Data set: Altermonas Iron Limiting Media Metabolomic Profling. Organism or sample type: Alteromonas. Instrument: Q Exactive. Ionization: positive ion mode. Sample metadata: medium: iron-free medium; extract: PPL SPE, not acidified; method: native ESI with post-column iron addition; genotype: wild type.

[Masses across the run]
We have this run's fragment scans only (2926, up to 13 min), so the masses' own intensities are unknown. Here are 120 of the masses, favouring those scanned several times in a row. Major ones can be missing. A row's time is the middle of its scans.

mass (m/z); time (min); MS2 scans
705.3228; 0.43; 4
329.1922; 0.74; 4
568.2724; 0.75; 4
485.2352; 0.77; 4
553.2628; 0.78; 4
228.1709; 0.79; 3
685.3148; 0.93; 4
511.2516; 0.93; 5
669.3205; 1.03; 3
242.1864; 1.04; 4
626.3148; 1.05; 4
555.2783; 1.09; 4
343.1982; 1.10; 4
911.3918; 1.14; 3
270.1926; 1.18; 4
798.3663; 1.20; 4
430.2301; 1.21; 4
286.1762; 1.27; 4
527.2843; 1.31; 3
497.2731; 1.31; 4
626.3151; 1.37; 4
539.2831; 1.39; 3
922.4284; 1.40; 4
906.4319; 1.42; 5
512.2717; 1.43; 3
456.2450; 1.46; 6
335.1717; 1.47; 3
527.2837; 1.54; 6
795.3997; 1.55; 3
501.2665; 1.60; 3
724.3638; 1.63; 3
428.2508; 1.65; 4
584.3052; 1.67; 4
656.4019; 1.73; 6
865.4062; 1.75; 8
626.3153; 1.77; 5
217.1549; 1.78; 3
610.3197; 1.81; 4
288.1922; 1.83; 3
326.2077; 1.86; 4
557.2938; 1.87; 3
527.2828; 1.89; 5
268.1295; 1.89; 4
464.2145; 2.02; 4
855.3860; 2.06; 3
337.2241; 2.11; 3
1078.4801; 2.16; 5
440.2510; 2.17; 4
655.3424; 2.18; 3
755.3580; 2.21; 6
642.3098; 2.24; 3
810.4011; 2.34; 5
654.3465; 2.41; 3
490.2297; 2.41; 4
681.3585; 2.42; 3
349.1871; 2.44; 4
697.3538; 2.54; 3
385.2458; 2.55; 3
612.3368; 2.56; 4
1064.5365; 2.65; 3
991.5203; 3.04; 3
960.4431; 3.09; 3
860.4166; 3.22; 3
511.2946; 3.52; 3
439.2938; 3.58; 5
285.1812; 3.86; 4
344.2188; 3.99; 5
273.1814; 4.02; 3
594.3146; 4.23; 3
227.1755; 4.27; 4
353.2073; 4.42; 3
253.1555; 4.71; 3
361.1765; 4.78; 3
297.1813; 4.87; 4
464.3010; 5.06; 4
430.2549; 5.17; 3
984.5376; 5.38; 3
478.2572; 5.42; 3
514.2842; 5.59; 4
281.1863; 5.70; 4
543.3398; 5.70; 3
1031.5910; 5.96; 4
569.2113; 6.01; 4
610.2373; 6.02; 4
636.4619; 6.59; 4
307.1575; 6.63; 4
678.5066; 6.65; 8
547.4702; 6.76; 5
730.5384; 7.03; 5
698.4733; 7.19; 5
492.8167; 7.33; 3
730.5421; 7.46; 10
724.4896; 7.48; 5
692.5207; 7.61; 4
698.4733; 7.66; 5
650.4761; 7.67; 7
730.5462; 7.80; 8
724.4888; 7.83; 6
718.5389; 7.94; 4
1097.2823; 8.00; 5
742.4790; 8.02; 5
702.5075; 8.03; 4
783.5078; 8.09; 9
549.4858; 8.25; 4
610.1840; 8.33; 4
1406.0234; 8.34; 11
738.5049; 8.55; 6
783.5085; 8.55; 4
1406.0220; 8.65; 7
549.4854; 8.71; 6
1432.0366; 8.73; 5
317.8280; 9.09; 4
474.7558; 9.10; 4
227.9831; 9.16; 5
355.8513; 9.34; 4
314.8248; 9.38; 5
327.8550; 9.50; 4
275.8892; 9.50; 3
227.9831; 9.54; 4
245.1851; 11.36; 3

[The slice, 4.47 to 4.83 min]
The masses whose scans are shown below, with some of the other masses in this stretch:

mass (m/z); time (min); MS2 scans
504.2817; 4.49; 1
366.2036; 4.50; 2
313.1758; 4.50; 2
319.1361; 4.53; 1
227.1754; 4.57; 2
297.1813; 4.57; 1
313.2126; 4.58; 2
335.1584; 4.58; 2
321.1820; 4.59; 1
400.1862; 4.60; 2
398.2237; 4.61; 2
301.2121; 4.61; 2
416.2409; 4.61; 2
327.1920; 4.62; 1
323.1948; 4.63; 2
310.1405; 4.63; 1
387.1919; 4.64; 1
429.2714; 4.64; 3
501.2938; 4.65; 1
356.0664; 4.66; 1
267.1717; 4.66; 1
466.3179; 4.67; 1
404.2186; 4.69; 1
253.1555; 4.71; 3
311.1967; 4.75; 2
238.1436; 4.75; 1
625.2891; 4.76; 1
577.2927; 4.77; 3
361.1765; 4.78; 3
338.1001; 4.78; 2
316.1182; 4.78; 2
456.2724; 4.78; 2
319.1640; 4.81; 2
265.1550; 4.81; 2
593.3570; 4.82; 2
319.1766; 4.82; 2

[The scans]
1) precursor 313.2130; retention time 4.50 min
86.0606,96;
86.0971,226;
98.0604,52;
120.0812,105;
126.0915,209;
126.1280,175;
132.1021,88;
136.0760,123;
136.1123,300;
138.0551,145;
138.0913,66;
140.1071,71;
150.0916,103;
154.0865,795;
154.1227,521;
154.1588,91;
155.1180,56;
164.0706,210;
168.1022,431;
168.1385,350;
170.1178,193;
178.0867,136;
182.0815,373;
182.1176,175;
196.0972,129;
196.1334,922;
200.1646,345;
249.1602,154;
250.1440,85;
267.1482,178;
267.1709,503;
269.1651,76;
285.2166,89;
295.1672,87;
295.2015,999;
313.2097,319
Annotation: Ion C16H29N2O4+, likely [M+H]+ of C16H28N2O4; structure open. (p = 0.82).
Assigned peaks: 86.0606: C4H8NO+; 86.0971: C5H12N+; 98.0604: C5H8NO+; 120.0812: C8H10N+; 126.0915: C7H12NO+; 126.1280: C8H16N+; 132.1021: C6H14NO2+; 136.0760: C8H10NO+; 136.1123: C9H14N+; 138.0551: C7H8NO2+; 138.0913: C8H12NO+; 140.1071: C8H14NO+; 150.0916: C9H12NO+; 154.0865: C8H12NO2+; 154.1227: C9H16NO+; 154.1588: C10H20N+; 155.1180: C8H15N2O+; 164.0706: C9H10NO2+; 168.1022: C9H14NO2+; 168.1385: C10H18NO+; 170.1178: C9H16NO2+; 182.0815: C9H12NO3+; 182.1176: C10H16NO2+; 196.0972: C10H14NO3+; 196.1334: C11H18NO2+; 200.1646: C11H22NO2+; 249.1602: C14H21N2O2+; 250.1440: C14H20NO3+; 267.1709: C14H23N2O3+ (loss of C2H6O); 285.2166: C15H29N2O3+ (loss of CO); 295.2015: C16H27N2O3+ (loss of H2O); 313.2097: C16H29N2O4+ (precursor)

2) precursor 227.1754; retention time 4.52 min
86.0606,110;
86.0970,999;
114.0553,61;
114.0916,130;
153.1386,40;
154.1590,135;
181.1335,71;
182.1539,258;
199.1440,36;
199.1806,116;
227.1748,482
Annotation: Ion formula C12H23N2O2+; adduct and structure open. (p = 1.00).
Assigned peaks: 86.0606: C4H8NO+; 86.0970: C5H12N+; 114.0553: C5H8NO2+; 114.0916: C6H12NO+; 153.1386: C9H17N2+ (loss of C3H6O2); 154.1590: C10H20N+ (loss of C2H3NO2); 181.1335: C10H17N2O+ (loss of C2H6O); 182.1539: C11H20NO+ (loss of CH3NO); 199.1806: C11H23N2O+ (loss of CO); 227.1748: C12H23N2O2+ (precursor)

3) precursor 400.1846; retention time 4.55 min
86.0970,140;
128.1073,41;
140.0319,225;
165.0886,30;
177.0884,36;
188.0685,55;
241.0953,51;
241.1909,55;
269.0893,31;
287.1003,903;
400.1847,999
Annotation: Ion C19H27N3NaO5+, likely [M+Na]+ of C19H27N3O5; structure open. (p = 0.94).
Assigned peaks: 86.0970: C5H12N+; 128.1073: C7H14NO+; 140.0319: C4H7NNaO3+; 177.0884: C9H14NaO2+; 188.0685: C9H11NNaO2+; 241.0953: C12H14N2NaO2+; 241.1909: C13H25N2O2+; 287.1003: C13H16N2NaO4+; 400.1847: C19H27N3NaO5+ (precursor)

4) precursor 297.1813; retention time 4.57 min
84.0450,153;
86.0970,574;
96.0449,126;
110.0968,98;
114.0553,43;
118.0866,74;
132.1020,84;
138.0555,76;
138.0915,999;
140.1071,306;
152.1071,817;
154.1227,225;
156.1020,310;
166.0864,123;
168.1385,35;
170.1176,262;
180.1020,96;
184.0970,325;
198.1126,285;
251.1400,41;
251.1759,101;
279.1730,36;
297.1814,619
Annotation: Ion formula C15H25N2O4+; adduct and structure open. (p = 0.99).
Assigned peaks: 84.0450: C4H6NO+; 86.0970: C5H12N+; 96.0449: C5H6NO+; 110.0968: C7H12N+; 114.0553: C5H8NO2+; 118.0866: C5H12NO2+; 132.1020: C6H14NO2+; 138.0555: C7H8NO2+; 138.0915: C8H12NO+; 140.1071: C8H14NO+; 152.1071: C9H14NO+; 154.1227: C9H16NO+; 156.1020: C8H14NO2+; 166.0864: C9H12NO2+; 170.1176: C9H16NO2+; 180.1020: C10H14NO2+; 184.0970: C9H14NO3+; 198.1126: C10H16NO3+ (loss of C5H9NO); 251.1400: C13H19N2O3+ (loss of C2H6O); 251.1759: C14H23N2O2+ (loss of CH2O2); 297.1814: C15H25N2O4+ (precursor)

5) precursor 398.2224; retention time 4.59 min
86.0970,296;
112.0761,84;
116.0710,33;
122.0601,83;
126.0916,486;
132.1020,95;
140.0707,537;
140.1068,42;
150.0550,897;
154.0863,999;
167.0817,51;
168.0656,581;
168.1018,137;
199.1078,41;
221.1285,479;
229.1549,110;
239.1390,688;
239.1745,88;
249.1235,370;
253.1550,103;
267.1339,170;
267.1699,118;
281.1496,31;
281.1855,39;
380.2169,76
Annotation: Ranked ion formulas (unconfirmed): C18H32N5O3S+ 0.27. By mass alone: 168.0656 C8H10NO3+, 167.0817 C8H11N2O2+, 154.0863 C8H12NO2+, 140.0707 C7H10NO2+, 132.1020 C6H14NO2+, 126.0916 C7H12NO+, 122.0601 C7H8NO+, 112.0761 C6H10NO+, 86.0970 C5H12N+. Often a marker: 86.0970 (leucine or isoleucine immonium); isomers are possible.

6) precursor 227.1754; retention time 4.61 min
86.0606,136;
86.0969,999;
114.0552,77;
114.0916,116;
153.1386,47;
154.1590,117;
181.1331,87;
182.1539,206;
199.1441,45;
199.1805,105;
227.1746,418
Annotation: Ion formula C12H23N2O2+; adduct and structure open. (p = 1.00).
Assigned peaks: 86.0606: C4H8NO+; 86.0969: C5H12N+; 114.0552: C5H8NO2+; 114.0916: C6H12NO+; 153.1386: C9H17N2+ (loss of C3H6O2); 154.1590: C10H20N+ (loss of C2H3NO2); 181.1331: C10H17N2O+ (loss of C2H6O); 182.1539: C11H20NO+ (loss of CH3NO); 199.1441: C10H19N2O2+ (loss of C2H4); 199.1805: C11H23N2O+ (loss of CO); 227.1746: C12H23N2O2+ (precursor)

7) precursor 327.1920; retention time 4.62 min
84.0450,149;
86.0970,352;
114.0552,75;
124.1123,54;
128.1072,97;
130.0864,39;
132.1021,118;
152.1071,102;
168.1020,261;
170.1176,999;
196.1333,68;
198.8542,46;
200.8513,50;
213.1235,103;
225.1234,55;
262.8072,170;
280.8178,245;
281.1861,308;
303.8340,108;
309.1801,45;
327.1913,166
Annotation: Ion C16H27N2O5+, likely [M+H]+ of C16H26N2O5; structure open. (p = 0.90). Class: Carboxylic acids and derivatives.
Assigned peaks: 84.0450: C4H6NO+; 86.0970: C5H12N+; 114.0552: C5H8NO2+; 124.1123: C8H14N+; 128.1072: C7H14NO+; 132.1021: C6H14NO2+; 152.1071: C9H14NO+; 168.1020: C9H14NO2+; 170.1176: C9H16NO2+; 196.1333: C11H18NO2+; 213.1235: C10H17N2O3+; 225.1234: C11H17N2O3+; 281.1861: C15H25N2O3+ (loss of CH2O2); 309.1801: C16H25N2O4+ (loss of H2O); 327.1913: C16H27N2O5+ (precursor)

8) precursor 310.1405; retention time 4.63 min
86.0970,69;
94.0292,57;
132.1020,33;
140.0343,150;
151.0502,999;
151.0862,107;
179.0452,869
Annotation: Ion C14H20N3O5+, likely [M+H]+ of C14H19N3O5; structure open. (p = 0.99).
Structure candidates for C14H19N3O5 [M+H]+, most likely first: CC(C)CC(NC(=O)CNC(=O)c1ncccc1O)C(=O)O (in silico), p=0.17; CC(C)CC(NC(=O)CNC(=O)c1cccc(=O)[nH]1)C(=O)O (in silico), p=0.03; something else, p=0.80
Assigned peaks: 86.0970: C5H12N+; 94.0292: C5H4NO+; 140.0343: C6H6NO3+; 151.0502: C7H7N2O2+; 151.0862: C8H11N2O+; 179.0452: C8H7N2O3+

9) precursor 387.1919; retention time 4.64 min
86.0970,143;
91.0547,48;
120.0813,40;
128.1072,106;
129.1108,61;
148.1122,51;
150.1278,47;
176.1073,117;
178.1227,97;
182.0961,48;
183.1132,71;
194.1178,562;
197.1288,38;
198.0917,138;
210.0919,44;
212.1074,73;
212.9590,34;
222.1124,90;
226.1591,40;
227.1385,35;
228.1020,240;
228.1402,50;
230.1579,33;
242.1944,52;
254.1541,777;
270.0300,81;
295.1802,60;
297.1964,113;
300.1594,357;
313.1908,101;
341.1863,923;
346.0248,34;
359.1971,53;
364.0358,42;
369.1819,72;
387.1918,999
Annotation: Ion C21H27N2O5+, likely [M+H]+ of C21H26N2O5; structure open. (p = 0.88).
Assigned peaks: 86.0970: C5H12N+; 91.0547: C7H7+; 120.0813: C8H10N+; 128.1072: C7H14NO+; 148.1122: C10H14N+; 150.1278: C10H16N+; 176.1073: C11H14NO+; 178.1227: C11H16NO+; 182.0961: C13H12N+; 183.1132: C9H15N2O2+; 194.1178: C11H16NO2+; 197.1288: C10H17N2O2+; 198.0917: C13H12NO+; 210.0919: C14H12NO+; 212.1074: C14H14NO+; 222.1124: C12H16NO3+; 226.1591: C16H20N+; 228.1020: C14H14NO2+; 254.1541: C17H20NO+; 295.1802: C19H23N2O+ (loss of C2H4O4); 297.1964: C19H25N2O+ (loss of C2H2O4); 300.1594: C18H22NO3+ (loss of C3H5NO2); 313.1908: C19H25N2O2+ (loss of C2H2O3); 341.1863: C20H25N2O3+ (loss of CH2O2); 359.1971: C20H27N2O4+ (loss of CO); 369.1819: C21H25N2O4+ (loss of H2O); 387.1918: C21H27N2O5+ (precursor)

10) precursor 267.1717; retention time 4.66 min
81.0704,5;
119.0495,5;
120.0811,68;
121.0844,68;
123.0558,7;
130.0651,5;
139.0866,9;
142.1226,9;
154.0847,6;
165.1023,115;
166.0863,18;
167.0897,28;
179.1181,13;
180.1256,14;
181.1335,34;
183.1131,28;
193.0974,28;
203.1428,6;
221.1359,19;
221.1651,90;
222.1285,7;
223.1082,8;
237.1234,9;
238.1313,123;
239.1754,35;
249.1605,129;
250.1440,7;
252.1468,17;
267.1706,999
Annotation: Ion formula probably C14H23N2O3+. (p = 0.79).
Assigned peaks: 120.0811: C8H10N+; 123.0558: C6H7N2O+; 130.0651: C9H8N+; 139.0866: C7H11N2O+; 142.1226: C8H16NO+; 165.1023: C9H13N2O+; 166.0863: C9H12NO2+; 179.1181: C10H15N2O+ (loss of C4H8O2); 180.1256: C10H16N2O+•; 181.1335: C10H17N2O+ (loss of C4H6O2); 183.1131: C9H15N2O2+ (loss of C5H8O); 193.0974: C10H13N2O2+ (loss of C4H10O); 221.1651: C13H21N2O+ (loss of CH2O2); 223.1082: C11H15N2O3+ (loss of C3H8); 237.1234: C12H17N2O3+ (loss of C2H6); 238.1313: C12H18N2O3+•; 239.1754: C13H23N2O2+ (loss of CO); 249.1605: C14H21N2O2+ (loss of H2O); 250.1440: C14H20NO3+ (loss of NH3); 252.1468: C13H20N2O3+•; 267.1706: C14H23N2O3+ (precursor)

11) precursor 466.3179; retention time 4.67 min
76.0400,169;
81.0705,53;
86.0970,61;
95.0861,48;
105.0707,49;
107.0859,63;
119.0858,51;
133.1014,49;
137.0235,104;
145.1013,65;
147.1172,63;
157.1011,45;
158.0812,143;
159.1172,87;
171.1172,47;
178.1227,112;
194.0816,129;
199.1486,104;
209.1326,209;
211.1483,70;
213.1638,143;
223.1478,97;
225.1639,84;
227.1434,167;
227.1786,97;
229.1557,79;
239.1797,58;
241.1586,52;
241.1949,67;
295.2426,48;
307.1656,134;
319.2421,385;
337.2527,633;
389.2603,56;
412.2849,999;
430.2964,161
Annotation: Level 2: glycocholic acid | C26H43NO6 | [M+H]+ | CC(CCC(=O)NCC(=O)O)C1CCC2C3C(O)CC4CC(O)CCC4(C)C3CC(O)C12C.
Assigned peaks: 76.0400: C2H6NO2+; 81.0705: C6H9+; 95.0861: C7H11+; 105.0707: C8H9+; 107.0859: C8H11+; 119.0858: C9H11+; 133.1014: C10H13+; 145.1013: C11H13+; 147.1172: C11H15+; 157.1011: C12H13+; 158.0812: C7H12NO3+ from *C(C)CCC(=O)NCC(=O)O; 159.1172: C12H15+; 171.1172: C13H15+; 199.1486: C15H19+; 209.1326: C16H17+; 211.1483: C16H19+; 213.1638: C16H21+; 223.1478: C17H19+; 225.1639: C17H21+; 227.1434: C16H19O+; 239.1797: C18H23+; 241.1949: C18H25+; 319.2421: C24H31+; 337.2527: C24H33O+; 412.2849: C26H38NO3+ (loss of 3 H2O); 430.2964: C26H40NO4+ (loss of 2 H2O)

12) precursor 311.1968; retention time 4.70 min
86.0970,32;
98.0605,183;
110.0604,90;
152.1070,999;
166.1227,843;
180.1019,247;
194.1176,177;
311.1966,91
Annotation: Ion C16H27N2O4+, likely [M+H]+ of C16H26N2O4; structure open. (p = 0.81).
Assigned peaks: 98.0605: C5H8NO+; 110.0604: C6H8NO+; 152.1070: C9H14NO+; 166.1227: C10H16NO+; 180.1019: C10H14NO2+; 194.1176: C11H16NO2+; 311.1966: C16H27N2O4+ (precursor)

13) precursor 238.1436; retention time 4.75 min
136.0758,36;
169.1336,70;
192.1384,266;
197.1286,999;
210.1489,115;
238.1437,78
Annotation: Ion formula C13H20NO3+; adduct and structure open. This ion alone may not settle the call. Much of the strong signal is not assigned to this ion.

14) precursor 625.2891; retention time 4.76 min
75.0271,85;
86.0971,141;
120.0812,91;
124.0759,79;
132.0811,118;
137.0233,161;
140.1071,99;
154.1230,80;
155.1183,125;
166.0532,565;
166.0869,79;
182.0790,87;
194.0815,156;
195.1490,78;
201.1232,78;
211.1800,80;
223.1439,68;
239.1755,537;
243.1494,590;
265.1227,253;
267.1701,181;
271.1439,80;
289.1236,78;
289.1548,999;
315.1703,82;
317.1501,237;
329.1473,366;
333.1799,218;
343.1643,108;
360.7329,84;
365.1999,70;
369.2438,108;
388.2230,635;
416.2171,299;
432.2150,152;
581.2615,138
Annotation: By mass alone: 166.0869 C9H12NO2+, 155.1183 C8H15N2O+, 154.1230 C9H16NO+, 140.1071 C8H14NO+, 132.0811 C9H10N+, 124.0759 C7H10NO+, 120.0812 C8H10N+, 86.0971 C5H12N+.

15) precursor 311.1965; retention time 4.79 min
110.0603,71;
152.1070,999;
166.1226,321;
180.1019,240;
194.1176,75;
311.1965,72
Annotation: Ion C16H27N2O4+, likely [M+H]+ of C16H26N2O4; structure open. (p = 0.81).
Assigned peaks: 110.0603: C6H8NO+; 152.1070: C9H14NO+; 166.1226: C10H16NO+; 180.1019: C10H14NO2+; 194.1176: C11H16NO2+; 311.1965: C16H27N2O4+ (precursor)

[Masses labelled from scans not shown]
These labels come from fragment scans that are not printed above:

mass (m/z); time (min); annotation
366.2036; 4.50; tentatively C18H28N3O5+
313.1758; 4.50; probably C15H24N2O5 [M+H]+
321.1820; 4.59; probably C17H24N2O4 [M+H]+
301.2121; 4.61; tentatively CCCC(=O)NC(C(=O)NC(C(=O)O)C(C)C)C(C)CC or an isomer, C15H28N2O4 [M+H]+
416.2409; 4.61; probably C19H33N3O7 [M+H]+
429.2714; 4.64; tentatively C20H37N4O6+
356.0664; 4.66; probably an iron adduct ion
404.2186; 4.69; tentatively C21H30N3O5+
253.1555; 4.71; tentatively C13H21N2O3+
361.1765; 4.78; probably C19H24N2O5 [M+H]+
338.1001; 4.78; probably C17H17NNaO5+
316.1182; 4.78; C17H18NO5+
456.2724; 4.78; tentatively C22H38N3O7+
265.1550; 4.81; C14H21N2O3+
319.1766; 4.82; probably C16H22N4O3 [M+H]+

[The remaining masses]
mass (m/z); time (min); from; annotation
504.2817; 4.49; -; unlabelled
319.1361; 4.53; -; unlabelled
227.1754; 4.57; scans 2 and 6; C12H23N2O2+
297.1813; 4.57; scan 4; C15H25N2O4+
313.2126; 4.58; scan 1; probably C16H28N2O4 [M+H]+
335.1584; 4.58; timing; probably [M+Na]+ of the molecule that gives 313.1758 (C15H24N2O5)
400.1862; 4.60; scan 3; probably C19H27N3O5 [M+Na]+
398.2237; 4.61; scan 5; unlabelled
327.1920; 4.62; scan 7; probably C16H26N2O5 [M+H]+
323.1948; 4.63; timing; probably [M+Na]+ of the molecule that gives 301.2121 (tentatively CCCC(=O)NC(C(=O)NC(C(=O)O)C(C)C)C(C)CC or an isomer)
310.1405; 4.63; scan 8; probably C14H19N3O5 [M+H]+
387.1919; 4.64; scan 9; probably C21H26N2O5 [M+H]+
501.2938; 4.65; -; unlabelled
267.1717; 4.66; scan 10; tentatively C14H23N2O3+
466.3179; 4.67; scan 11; putatively glycocholic acid, C26H43NO6 [M+H]+
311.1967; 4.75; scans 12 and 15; probably C16H26N2O4 [M+H]+
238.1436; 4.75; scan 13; probably C13H20NO3+ (the spectrum may be mixed)
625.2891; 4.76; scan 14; unlabelled
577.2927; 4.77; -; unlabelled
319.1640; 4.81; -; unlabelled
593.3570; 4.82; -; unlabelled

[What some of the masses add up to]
- At 4.50 min, 2 masses probably come from one molecule, C15H24N2O5: 313.1758 [M+H]+ and 335.1584 [M+Na]+.
- At 4.61 min, 2 masses probably come from one molecule, tentatively CCCC(=O)NC(C(=O)NC(C(=O)O)C(C)C)C(C)CC or an isomer (C15H28N2O4): 301.2121 [M+H]+ and 323.1948 [M+Na]+.